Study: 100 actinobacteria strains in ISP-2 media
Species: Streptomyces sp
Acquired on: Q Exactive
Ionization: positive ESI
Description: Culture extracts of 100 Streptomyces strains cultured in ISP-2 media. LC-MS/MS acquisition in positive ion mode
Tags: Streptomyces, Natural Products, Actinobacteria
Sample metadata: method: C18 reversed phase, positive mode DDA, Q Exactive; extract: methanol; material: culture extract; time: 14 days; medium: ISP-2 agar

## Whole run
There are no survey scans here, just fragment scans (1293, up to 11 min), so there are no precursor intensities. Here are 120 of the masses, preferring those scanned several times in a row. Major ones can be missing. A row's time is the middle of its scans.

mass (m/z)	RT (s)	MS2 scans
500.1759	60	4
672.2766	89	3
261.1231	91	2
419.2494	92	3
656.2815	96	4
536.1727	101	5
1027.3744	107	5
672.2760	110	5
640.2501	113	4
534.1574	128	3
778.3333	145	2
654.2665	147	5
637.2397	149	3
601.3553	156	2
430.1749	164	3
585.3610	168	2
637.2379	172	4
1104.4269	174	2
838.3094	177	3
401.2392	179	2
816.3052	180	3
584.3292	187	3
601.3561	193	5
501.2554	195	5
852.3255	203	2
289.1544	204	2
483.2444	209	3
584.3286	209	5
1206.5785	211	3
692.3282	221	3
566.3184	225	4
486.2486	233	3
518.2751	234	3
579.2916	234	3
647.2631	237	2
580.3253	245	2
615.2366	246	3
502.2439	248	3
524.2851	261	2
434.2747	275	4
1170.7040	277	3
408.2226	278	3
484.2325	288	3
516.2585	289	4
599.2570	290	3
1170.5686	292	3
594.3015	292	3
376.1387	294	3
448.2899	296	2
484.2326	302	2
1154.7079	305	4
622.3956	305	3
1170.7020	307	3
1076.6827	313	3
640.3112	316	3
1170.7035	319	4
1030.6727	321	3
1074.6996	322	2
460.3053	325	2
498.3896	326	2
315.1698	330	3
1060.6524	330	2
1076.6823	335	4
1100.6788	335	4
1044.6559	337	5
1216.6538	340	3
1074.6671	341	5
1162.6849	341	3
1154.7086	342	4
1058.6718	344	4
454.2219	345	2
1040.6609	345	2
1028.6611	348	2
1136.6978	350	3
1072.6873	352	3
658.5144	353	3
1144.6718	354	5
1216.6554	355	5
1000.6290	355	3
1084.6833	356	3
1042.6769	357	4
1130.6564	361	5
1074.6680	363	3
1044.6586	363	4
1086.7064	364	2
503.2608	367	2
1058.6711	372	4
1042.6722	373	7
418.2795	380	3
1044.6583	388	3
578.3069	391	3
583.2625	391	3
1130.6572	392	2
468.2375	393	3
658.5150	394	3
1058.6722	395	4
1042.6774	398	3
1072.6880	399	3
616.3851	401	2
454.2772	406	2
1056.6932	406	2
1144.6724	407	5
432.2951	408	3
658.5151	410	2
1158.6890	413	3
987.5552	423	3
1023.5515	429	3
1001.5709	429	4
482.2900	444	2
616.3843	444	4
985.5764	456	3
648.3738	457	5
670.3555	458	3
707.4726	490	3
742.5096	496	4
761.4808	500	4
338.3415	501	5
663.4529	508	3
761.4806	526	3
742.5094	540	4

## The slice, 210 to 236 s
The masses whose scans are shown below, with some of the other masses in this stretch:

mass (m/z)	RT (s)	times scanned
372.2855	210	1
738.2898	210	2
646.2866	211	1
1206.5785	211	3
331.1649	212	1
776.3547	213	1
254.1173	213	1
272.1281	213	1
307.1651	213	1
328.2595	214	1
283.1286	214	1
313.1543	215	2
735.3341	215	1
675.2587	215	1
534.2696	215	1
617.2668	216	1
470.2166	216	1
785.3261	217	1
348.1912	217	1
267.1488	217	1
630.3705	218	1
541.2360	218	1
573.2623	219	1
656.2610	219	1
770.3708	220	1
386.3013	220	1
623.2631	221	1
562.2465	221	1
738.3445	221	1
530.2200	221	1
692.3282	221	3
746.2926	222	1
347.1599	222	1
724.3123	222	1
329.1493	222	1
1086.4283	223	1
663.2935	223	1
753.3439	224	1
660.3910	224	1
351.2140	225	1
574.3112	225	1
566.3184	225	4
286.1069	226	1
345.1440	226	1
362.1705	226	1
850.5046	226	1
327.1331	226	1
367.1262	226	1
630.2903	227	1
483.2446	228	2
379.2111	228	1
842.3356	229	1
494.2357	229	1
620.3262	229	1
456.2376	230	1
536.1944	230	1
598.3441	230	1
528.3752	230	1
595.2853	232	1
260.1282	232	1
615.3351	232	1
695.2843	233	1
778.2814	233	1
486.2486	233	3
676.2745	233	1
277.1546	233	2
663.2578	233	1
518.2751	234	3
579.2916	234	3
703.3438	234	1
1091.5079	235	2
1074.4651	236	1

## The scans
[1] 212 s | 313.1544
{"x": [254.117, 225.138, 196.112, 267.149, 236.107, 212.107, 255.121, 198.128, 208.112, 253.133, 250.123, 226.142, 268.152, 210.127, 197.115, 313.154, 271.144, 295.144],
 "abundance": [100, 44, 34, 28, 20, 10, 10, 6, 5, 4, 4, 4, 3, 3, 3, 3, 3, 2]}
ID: Ion C18H21N2O3+, likely [M+H]+ of C18H20N2O3; structure open. Class: Carboxylic acids and derivatives.
Peak assignments: 313.154: precursor; 267.149: C17H19N2O+ (loss of CH2O2); 254.117: C16H16NO2+ (loss of C2H5NO); 253.133: C16H17N2O+ (loss of C2H4O2); 250.123: C17H16NO+ (loss of CH5NO2); 236.107: C16H14NO+ (loss of C2H7NO2); 225.138: C15H17N2+ (loss of C3H4O3); 212.107: C14H14NO+; 208.112: C15H14N+; 198.128: C14H16N+; 196.112: C14H14N+
Ranked candidates for C18H20N2O3 [M+H]+: C=C(C)C=Cc1cccc2c(CC(NC(C)=O)C(=O)O)c[nH]c12 (in silico) 16%; something else 84%

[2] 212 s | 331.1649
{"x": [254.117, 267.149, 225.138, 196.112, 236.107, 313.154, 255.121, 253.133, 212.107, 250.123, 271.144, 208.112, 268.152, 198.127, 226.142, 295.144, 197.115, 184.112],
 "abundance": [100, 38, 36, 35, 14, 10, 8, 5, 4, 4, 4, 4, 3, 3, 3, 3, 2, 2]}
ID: Ion C18H23N2O4+, likely [M+H]+ of C18H22N2O4; structure open.
Peak assignments: 313.154: C18H21N2O3+ (loss of H2O); 267.149: C17H19N2O+ (loss of CH2O2 + H2O); 254.117: C16H16NO2+ (loss of C2H7NO2); 253.133: C16H17N2O+ (loss of C2H6O3); 250.123: C17H16NO+; 236.107: C16H14NO+; 225.138: C15H17N2+; 212.107: C14H14NO+; 196.112: C14H14N+

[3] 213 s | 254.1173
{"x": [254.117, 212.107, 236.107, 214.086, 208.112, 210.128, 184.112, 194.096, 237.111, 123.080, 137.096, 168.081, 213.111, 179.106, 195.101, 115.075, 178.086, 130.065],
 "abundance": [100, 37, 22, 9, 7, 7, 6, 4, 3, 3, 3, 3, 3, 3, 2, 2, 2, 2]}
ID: Ion formula C16H16NO2+; adduct and structure open.
Peak assignments: 254.117: precursor; 236.107: C16H14NO+ (loss of H2O); 214.086: C13H12NO2+ (loss of C3H4); 212.107: C14H14NO+ (loss of C2H2O); 210.128: C15H16N+ (loss of CO2); 208.112: C15H14N+ (loss of CH2O2); 194.096: C14H12N+ (loss of C2H4O2); 184.112: C13H14N+ (loss of C3H2O2); 178.086: C10H12NO2+ (loss of C6H4); 168.081: C12H10N+ (loss of C4H6O2); 130.065: C9H8N+; 123.080: C8H11O+; 115.075: C6H11O2+

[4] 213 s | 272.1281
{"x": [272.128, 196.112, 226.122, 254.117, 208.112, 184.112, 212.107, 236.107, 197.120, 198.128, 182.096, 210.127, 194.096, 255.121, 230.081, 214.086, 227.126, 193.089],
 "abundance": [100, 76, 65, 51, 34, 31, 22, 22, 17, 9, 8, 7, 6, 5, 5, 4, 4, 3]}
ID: Ion formula C16H18NO3+; adduct and structure open.
Peak assignments: 272.128: precursor; 254.117: C16H16NO2+ (loss of H2O); 236.107: C16H14NO+ (loss of 2 H2O); 230.081: C13H12NO3+ (loss of C3H6); 226.122: C15H16NO+ (loss of CH2O2); 214.086: C13H12NO2+ (loss of C3H6O); 212.107: C14H14NO+ (loss of C2H4O2); 210.127: C15H16N+ (loss of CH2O3); 208.112: C15H14N+ (loss of CH2O2 + H2O); 198.128: C14H16N+ (loss of C2H2O3); 197.120: C14H15N+•; 196.112: C14H14N+ (loss of C2H4O3); 194.096: C14H12N+ (loss of C2H6O3); 184.112: C13H14N+ (loss of C3H4O3); 182.096: C13H12N+ (loss of C3H6O3)

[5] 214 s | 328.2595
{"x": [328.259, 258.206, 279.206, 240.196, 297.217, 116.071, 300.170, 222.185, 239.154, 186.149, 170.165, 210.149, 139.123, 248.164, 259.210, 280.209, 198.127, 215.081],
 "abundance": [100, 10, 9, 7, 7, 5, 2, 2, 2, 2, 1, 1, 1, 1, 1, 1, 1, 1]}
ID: Neutral losses: CH5N to 297.217. Small ions: 170.165 C9H20N3+, 139.123 C8H15N2+, 116.071 C5H10NO2+. Candidate ion formulas, none certain: C17H34N3O3+ 0.22. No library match.

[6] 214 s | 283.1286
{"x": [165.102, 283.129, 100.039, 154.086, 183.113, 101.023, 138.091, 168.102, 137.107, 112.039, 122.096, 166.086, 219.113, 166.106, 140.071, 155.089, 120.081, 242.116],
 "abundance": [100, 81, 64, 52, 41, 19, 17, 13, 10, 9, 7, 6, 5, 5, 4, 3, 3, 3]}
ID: Ion formula C13H19N2O5+; adduct and structure open.
Peak assignments: 283.129: precursor; 219.113: C12H15N2O2+ (loss of CH2O2 + H2O); 183.113: C9H15N2O2+; 168.102: C9H14NO2+; 166.086: C9H12NO2+; 165.102: C9H13N2O+; 154.086: C8H12NO2+; 140.071: C7H10NO2+; 138.091: C8H12NO+; 137.107: C8H13N2+; 122.096: C8H12N+; 112.039: C5H6NO2+; 101.023: C4H5O3+; 100.039: C4H6NO2+

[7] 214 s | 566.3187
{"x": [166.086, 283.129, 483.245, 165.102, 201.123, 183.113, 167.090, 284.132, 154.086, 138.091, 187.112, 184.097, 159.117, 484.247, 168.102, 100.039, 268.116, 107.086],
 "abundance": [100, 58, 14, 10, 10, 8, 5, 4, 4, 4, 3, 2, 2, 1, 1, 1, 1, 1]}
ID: Best ion formula, uncertain: C27H44N5O8+. This ion alone may not settle the call.
Peak assignments: 483.245: C22H35N4O8+ (loss of C5H9N); 283.129: C13H19N2O5+; 201.123: C9H17N2O3+; 183.113: C9H15N2O2+; 166.086: C9H12NO2+; 165.102: C9H13N2O+; 154.086: C8H12NO2+

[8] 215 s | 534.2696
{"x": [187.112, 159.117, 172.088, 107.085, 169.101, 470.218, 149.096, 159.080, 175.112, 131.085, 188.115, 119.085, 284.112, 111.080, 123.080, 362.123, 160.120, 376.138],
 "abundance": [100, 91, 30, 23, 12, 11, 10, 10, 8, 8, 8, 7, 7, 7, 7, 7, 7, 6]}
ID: Ion formula C28H40NO9+; adduct and structure open.
Peak assignments: 470.218: C26H32NO7+; 376.138: C19H22NO7+; 362.123: C18H20NO7+; 284.112: C13H18NO6+; 187.112: C13H15O+; 175.112: C12H15O+; 172.088: C12H12O+•; 169.101: C13H13+; 159.117: C12H15+; 159.080: C11H11O+; 149.096: C10H13O+; 131.085: C10H11+; 123.080: C8H11O+; 119.085: C9H11+; 111.080: C7H11O+; 107.085: C8H11+

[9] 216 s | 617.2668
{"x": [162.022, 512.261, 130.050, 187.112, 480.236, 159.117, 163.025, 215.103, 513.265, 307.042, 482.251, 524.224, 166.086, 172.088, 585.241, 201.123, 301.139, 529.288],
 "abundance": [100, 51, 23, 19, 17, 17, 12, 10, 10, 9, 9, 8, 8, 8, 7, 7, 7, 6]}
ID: Small ions: 166.086 C9H12NO2+, 159.117 C12H15+, 130.050 C5H8NO3+. No formula scored well. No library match.

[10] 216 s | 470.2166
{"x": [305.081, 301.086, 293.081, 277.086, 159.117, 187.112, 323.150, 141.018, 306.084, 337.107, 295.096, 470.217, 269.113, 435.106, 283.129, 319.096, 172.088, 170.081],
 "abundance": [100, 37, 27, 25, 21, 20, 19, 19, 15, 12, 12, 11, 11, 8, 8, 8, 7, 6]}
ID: Best ion formula, uncertain: C26H32NO7+. This ion alone may not settle the call.

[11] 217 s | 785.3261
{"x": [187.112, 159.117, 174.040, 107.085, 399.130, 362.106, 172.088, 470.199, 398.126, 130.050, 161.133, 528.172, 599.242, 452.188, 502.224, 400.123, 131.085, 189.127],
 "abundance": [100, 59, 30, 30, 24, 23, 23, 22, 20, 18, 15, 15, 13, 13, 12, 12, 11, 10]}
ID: Small ions: 174.040 C6H8NO5+, 161.133 C12H17+, 159.117 C12H15+, 131.085 C10H11+, 130.050 C5H8NO3+, 107.085 C8H11+. No formula scored well. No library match.

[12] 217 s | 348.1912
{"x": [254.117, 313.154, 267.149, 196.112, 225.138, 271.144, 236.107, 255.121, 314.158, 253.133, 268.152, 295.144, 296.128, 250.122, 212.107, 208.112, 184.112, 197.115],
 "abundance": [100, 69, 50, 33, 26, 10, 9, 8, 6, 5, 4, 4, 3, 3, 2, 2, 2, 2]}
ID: Appears at about the same time as scan 2, and the two masses fit one molecule, C18H22N2O4, as [M+H]+ there and [M+NH4]+ here. So this ion is probably C18H26N3O4+.
Peak assignments: 313.154: C18H21N2O3+ (loss of H2O + NH3); 295.144: C18H19N2O2+ (loss of 2 H2O + NH3); 271.144: C16H19N2O2+ (loss of C2H7NO2); 267.149: C17H19N2O+; 254.117: C16H16NO2+; 253.133: C16H17N2O+; 236.107: C16H14NO+; 225.138: C15H17N2+; 196.112: C14H14N+

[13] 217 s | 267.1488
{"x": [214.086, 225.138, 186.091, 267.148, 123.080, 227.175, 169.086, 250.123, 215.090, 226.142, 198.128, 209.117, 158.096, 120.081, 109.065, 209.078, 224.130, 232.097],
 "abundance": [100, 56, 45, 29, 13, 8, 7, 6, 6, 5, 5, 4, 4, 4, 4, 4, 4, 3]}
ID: Best ion formula, uncertain: C17H19N2O+.
Peak assignments: 267.148: precursor; 250.123: C17H16NO+ (loss of NH3); 225.138: C15H17N2+ (loss of C2H2O); 198.128: C14H16N+ (loss of C3H3NO); 186.091: C12H12NO+ (loss of C5H7N); 158.096: C11H12N+; 123.080: C8H11O+

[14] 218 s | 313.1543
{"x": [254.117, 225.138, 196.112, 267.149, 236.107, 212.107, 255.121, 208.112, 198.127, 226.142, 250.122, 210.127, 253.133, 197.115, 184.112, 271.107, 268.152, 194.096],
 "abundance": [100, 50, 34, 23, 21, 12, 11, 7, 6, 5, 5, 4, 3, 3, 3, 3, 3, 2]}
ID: Elutes with scan 2, and the two masses fit one molecule, C18H22N2O4, as [M+H]+ there and [M+H-H2O]+ here. That would make the ion C18H21N2O3+.
Peak assignments: 267.149: C17H19N2O+ (loss of CH2O2); 254.117: C16H16NO2+ (loss of C2H5NO); 250.122: C17H16NO+ (loss of CH5NO2); 236.107: C16H14NO+ (loss of C2H7NO2); 225.138: C15H17N2+ (loss of C3H4O3); 212.107: C14H14NO+; 208.112: C15H14N+; 198.127: C14H16N+; 196.112: C14H14N+

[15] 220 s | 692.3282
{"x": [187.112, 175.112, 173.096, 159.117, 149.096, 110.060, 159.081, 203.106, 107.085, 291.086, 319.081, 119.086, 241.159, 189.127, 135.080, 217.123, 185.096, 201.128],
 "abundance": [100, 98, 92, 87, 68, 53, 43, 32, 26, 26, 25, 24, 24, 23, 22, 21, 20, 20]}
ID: Small ions: 159.117 C12H15+, 149.096 C10H13O+, 135.080 C9H11O+, 119.086 C9H11+, 110.060 C6H8NO+, 107.085 C8H11+. Candidate ion formulas, none certain: C35H50NO13+ 0.27. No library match.

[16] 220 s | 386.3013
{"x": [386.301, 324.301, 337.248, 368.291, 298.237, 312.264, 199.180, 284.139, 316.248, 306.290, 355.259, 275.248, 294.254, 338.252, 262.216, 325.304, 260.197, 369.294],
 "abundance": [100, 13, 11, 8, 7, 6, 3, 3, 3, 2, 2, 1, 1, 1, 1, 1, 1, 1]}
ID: Best ion formula, uncertain: C20H40N3O4+.
Peak assignments: 386.301: precursor; 368.291: C20H38N3O3+ (loss of H2O); 355.259: C19H35N2O4+ (loss of CH5N); 337.248: C19H33N2O3+; 324.301: C19H38N3O+ (loss of CH2O3); 316.248: C17H34NO4+ (loss of C3H6N2); 312.264: C17H34N3O2+ (loss of C3H6O2); 306.290: C19H36N3+ (loss of CH4O4); 298.237: C17H32NO3+ (loss of C3H8N2O); 294.254: C17H32N3O+ (loss of C3H8O3); 275.248: C18H31N2+; 262.216: C17H28NO+; 260.197: C12H26N3O3+; 199.180: C11H23N2O+

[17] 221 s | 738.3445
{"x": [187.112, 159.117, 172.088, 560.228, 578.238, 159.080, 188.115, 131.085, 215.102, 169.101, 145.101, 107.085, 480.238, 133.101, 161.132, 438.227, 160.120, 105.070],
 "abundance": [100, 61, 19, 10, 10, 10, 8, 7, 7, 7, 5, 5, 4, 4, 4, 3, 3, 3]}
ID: Small ions: 169.101 C13H13+, 159.117 C12H15+, 145.101 C11H13+, 131.085 C10H11+, 107.085 C8H11+. No formula scored well. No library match.

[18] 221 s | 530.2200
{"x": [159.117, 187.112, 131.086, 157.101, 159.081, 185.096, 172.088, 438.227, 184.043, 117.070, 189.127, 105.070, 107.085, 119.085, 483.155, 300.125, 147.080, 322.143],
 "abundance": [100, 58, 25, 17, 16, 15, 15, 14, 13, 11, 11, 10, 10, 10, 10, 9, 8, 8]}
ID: Small ions: 159.117 C12H15+, 157.101 C12H13+, 131.086 C10H11+, 119.085 C9H11+, 117.070 C9H9+, 107.085 C8H11+, 105.070 C8H9+. Candidate ion formulas, none certain: C28H36NO7S+ 0.32. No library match.

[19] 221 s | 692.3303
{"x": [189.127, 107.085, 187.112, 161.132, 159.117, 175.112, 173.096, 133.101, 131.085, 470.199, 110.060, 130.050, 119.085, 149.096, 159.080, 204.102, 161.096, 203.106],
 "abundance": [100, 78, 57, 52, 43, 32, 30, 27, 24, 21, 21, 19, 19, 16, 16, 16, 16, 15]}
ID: Small ions: 161.132 C12H17+, 159.117 C12H15+, 149.096 C10H13O+, 133.101 C10H13+, 131.085 C10H11+, 130.050 C5H8NO3+, 119.085 C9H11+, 110.060 C6H8NO+, 107.085 C8H11+. No formula scored well. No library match.

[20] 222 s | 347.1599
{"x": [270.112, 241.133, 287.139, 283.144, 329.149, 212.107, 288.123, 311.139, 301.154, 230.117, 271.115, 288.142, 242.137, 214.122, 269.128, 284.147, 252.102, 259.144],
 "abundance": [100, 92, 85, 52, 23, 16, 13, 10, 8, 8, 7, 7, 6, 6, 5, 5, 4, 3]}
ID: Ion formula C18H23N2O5+; adduct and structure open.
Peak assignments: 329.149: C18H21N2O4+ (loss of H2O); 311.139: C18H19N2O3+ (loss of 2 H2O); 301.154: C17H21N2O3+ (loss of CH2O2); 288.123: C16H18NO4+ (loss of C2H5NO); 287.139: C16H19N2O3+ (loss of C2H4O2); 283.144: C17H19N2O2+ (loss of CH2O2 + H2O); 270.112: C16H16NO3+ (loss of C2H7NO2); 269.128: C16H17N2O2+ (loss of C2H6O3); 241.133: C15H17N2O+; 230.117: C14H16NO2+; 214.122: C14H16NO+; 212.107: C14H14NO+

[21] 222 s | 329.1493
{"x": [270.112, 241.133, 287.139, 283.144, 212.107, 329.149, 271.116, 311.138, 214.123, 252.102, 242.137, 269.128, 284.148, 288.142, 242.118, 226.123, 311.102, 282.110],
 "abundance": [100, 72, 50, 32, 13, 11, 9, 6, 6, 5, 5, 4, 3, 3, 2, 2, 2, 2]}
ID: Ion formula C18H21N2O4+; adduct and structure open.
Peak assignments: 329.149: precursor; 311.138: C18H19N2O3+ (loss of H2O); 287.139: C16H19N2O3+ (loss of C2H2O); 283.144: C17H19N2O2+ (loss of CH2O2); 270.112: C16H16NO3+ (loss of C2H5NO); 269.128: C16H17N2O2+ (loss of C2H4O2); 252.102: C16H14NO2+ (loss of C2H7NO2); 241.133: C15H17N2O+ (loss of C3H4O3); 214.123: C14H16NO+; 212.107: C14H14NO+

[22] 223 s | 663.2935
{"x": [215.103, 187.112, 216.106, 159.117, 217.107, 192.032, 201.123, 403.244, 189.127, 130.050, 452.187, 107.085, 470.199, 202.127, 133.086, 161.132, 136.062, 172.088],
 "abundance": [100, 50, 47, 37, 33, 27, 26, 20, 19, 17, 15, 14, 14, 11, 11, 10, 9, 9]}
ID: Formula C32H41F3N6O4S ([M+H]+), rings plus double bonds: 14. No structure assigned.
Peak assignments: 470.199: C24H26F2N5O3+; 201.123: C9H17N2O3+; 189.127: C13H17O+; 172.088: C7H11FN3O+; 161.132: C12H17+; 159.117: C12H15+; 136.062: C5H6N5+; 130.050: C5H8NO3+; 107.085: C8H11+

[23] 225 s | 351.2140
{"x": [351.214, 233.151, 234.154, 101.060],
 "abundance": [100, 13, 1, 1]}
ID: Best ion formula, uncertain: C18H32NaO5+.
Peak assignments: 351.214: precursor; 233.151: C13H22NaO2+; 101.060: C5H9O2+

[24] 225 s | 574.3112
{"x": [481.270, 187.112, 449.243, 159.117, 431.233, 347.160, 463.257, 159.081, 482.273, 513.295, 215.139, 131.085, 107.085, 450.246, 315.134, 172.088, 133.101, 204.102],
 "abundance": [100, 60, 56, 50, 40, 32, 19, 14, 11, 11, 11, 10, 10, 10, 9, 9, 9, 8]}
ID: [M+H]+ of C30H43N3O8; a weak lead is C=CCNc1c(O)cc2c(O)c1CCCC(OC)C(O)C(C)C=C(C)C(OC(N)=O)C(OC)C=CC=C(C)C(=O)N2 or something close to it.
Peak assignments: 513.295: C29H41N2O6+ (loss of CH3NO2); 481.270: C28H37N2O5+ (loss of C2H7NO3); 463.257: C28H35N2O4+; 449.243: C27H33N2O4+; 431.233: C27H31N2O3+; 347.160: C18H23N2O5+; 315.134: C17H19N2O4+; 215.139: C10H19N2O3+; 204.102: C12H14NO2+; 187.112: C13H15O+; 159.117: C12H15+; 159.081: C11H11O+; 133.101: C10H13+; 131.085: C10H11+; 107.085: C8H11+

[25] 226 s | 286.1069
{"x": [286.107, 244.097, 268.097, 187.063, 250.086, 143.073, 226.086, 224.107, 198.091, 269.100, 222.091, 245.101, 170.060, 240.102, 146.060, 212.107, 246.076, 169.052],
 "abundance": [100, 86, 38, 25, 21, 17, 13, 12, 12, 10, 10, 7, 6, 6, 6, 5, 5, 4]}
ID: Ion formula C16H16NO4+; adduct and structure open.
Peak assignments: 286.107: precursor; 268.097: C16H14NO3+ (loss of H2O); 250.086: C16H12NO2+ (loss of 2 H2O); 246.076: C13H12NO4+ (loss of C3H4); 244.097: C14H14NO3+ (loss of C2H2O); 240.102: C15H14NO2+ (loss of CH2O2); 226.086: C14H12NO2+ (loss of C2H4O2); 224.107: C15H14NO+ (loss of CH2O3); 222.091: C15H12NO+ (loss of CH2O2 + H2O); 212.107: C14H14NO+ (loss of C2H2O3); 198.091: C13H12NO+ (loss of C3H4O3); 187.063: C11H9NO2+•; 170.060: C11H8NO+; 146.060: C9H8NO+; 143.073: C10H9N+•

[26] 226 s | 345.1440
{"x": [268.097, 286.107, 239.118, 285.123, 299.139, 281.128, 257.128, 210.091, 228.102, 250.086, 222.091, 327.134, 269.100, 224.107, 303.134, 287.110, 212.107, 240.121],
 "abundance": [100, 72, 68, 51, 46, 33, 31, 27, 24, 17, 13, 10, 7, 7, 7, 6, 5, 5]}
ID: Ion C18H21N2O5+, likely [M+H]+ of C18H20N2O5; structure open. Class: Carboxylic acids and derivatives.
Peak assignments: 327.134: C18H19N2O4+ (loss of H2O); 303.134: C16H19N2O4+ (loss of C2H2O); 299.139: C17H19N2O3+ (loss of CH2O2); 286.107: C16H16NO4+ (loss of C2H5NO); 285.123: C16H17N2O3+ (loss of C2H4O2); 281.128: C17H17N2O2+ (loss of CH2O2 + H2O); 268.097: C16H14NO3+ (loss of C2H7NO2); 257.128: C15H17N2O2+ (loss of C3H4O3); 250.086: C16H12NO2+; 239.118: C15H15N2O+; 228.102: C14H14NO2+; 224.107: C15H14NO+; 222.091: C15H12NO+; 212.107: C14H14NO+; 210.091: C14H12NO+

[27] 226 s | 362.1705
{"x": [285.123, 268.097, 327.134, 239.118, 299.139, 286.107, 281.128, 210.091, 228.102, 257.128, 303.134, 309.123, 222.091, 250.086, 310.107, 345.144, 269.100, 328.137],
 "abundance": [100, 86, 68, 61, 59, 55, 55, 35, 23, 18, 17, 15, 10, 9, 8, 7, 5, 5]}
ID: Elutes with scan 26, and together they fit one molecule, C18H20N2O5, as [M+H]+ there and [M+NH4]+ here. The ion is then C18H24N3O5+.
Peak assignments: 345.144: C18H21N2O5+ (loss of NH3); 327.134: C18H19N2O4+ (loss of H2O + NH3); 309.123: C18H17N2O3+ (loss of 2 H2O + NH3); 303.134: C16H19N2O4+ (loss of C2H5NO); 299.139: C17H19N2O3+ (loss of CH5NO2); 286.107: C16H16NO4+ (loss of C2H8N2O); 285.123: C16H17N2O3+ (loss of C2H7NO2); 281.128: C17H17N2O2+; 268.097: C16H14NO3+; 257.128: C15H17N2O2+; 250.086: C16H12NO2+; 239.118: C15H15N2O+; 228.102: C14H14NO2+; 222.091: C15H12NO+; 210.091: C14H12NO+

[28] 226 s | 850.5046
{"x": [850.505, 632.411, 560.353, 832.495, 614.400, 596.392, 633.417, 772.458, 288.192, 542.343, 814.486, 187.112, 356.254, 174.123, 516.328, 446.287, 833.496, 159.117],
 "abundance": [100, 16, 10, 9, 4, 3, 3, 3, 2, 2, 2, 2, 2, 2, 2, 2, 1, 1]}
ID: Neutral losses: H2O to 832.495, C6H6 to 772.458. Small ions: 174.123 C7H16N3O2+, 159.117 C12H15+. No formula scored well. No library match.

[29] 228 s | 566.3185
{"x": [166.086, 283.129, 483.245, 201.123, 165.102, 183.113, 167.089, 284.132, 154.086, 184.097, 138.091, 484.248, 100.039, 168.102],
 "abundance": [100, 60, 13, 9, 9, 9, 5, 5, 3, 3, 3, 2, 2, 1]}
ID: Ion C27H44N5O8+, likely [M+NH4]+ of C27H40N4O8; structure open. A better scan would help confirm this.
Peak assignments: 483.245: C22H35N4O8+ (loss of C5H9N); 283.129: C13H19N2O5+; 201.123: C9H17N2O3+; 183.113: C9H15N2O2+; 166.086: C9H12NO2+; 165.102: C9H13N2O+

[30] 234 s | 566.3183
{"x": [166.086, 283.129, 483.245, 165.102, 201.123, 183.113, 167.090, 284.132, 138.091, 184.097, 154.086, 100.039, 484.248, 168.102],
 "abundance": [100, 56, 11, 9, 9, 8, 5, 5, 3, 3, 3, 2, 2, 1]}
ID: Ion C27H44N5O8+, likely [M+NH4]+ of C27H40N4O8; structure open. A better scan would help confirm this.
Peak assignments: 483.245: C22H35N4O8+ (loss of C5H9N); 283.129: C13H19N2O5+; 201.123: C9H17N2O3+; 183.113: C9H15N2O2+; 166.086: C9H12NO2+; 165.102: C9H13N2O+

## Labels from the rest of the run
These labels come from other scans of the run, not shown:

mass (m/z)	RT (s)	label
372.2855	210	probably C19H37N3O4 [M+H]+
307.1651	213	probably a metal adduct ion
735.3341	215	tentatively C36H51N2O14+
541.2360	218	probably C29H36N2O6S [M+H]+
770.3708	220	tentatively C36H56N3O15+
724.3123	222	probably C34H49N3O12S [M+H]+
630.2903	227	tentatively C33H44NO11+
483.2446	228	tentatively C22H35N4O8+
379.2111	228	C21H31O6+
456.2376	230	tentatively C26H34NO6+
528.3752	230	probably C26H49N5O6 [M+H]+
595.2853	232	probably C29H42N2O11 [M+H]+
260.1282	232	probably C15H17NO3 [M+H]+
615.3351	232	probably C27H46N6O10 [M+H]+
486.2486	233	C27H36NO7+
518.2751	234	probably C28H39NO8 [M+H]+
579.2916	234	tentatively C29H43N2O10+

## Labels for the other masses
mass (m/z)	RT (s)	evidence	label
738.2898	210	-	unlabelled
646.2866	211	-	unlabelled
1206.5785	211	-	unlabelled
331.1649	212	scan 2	probably C18H22N2O4 [M+H]+
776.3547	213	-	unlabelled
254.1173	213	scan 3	C16H16NO2+
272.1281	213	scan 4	C16H18NO3+
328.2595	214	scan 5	unlabelled
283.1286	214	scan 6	C13H19N2O5+
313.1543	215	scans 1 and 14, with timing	probably [M+H-H2O]+ of the molecule that gives 331.1649 (C18H22N2O4)
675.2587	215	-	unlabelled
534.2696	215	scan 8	C28H40NO9+
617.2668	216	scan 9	unlabelled
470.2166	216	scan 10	tentatively C26H32NO7+
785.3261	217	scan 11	unlabelled
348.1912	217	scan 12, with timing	probably [M+NH4]+ of the molecule that gives 331.1649 (C18H22N2O4)
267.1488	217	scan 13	tentatively C17H19N2O+
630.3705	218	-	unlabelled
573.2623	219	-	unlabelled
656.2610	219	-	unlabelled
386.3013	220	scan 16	tentatively C20H40N3O4+
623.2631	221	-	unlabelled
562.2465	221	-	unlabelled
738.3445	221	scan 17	unlabelled
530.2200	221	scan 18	unlabelled
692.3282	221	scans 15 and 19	unlabelled
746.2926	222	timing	probably [M+Na]+ of the molecule that gives 724.3123 (C34H49N3O12S)
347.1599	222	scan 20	C18H23N2O5+
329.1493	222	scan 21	C18H21N2O4+
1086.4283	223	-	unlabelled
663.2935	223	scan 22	probably C32H41F3N6O4S [M+H]+
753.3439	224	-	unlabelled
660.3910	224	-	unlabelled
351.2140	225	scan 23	tentatively C18H32NaO5+
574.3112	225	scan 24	tentatively C=CCNc1c(O)cc2c(O)c1CCCC(OC)C(O)C(C)C=C(C)C(OC(N)=O)C(OC)C=CC=C(C)C(=O)N2 or an isomer, C30H43N3O8 [M+H]+
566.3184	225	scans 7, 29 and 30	probably C27H40N4O8 [M+NH4]+
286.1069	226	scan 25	C16H16NO4+
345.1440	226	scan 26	probably C18H20N2O5 [M+H]+
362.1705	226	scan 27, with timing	probably [M+NH4]+ of the molecule that gives 345.1440 (C18H20N2O5)
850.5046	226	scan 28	unlabelled
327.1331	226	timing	probably [M+H-H2O]+ of the molecule that gives 345.1440 (C18H20N2O5)
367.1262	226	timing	probably [M+Na]+ of the molecule that gives 345.1440 (C18H20N2O5)
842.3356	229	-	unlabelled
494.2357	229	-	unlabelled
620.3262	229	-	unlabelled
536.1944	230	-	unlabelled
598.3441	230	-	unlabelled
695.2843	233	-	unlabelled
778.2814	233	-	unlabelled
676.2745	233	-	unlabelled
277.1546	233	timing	probably [M+NH4]+ of the molecule that gives 260.1282 (C15H17NO3)
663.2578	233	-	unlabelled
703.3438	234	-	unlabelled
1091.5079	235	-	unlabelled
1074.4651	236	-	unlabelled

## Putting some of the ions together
- At 212 s, 3 masses probably come from one molecule, C18H22N2O4: 331.1649 [M+H]+, 348.1912 [M+NH4]+ and 313.1543 [M+H-H2O]+.
- At 222 s, 2 masses probably come from one molecule, C34H49N3O12S: 724.3123 [M+H]+ and 746.2926 [M+Na]+.
- At 226 s, 4 masses probably come from one molecule, C18H20N2O5: 345.1440 [M+H]+, 367.1262 [M+Na]+, 362.1705 [M+NH4]+ and 327.1331 [M+H-H2O]+.
- At 232 s, 2 masses probably come from one molecule, C15H17NO3: 260.1282 [M+H]+ and 277.1546 [M+NH4]+.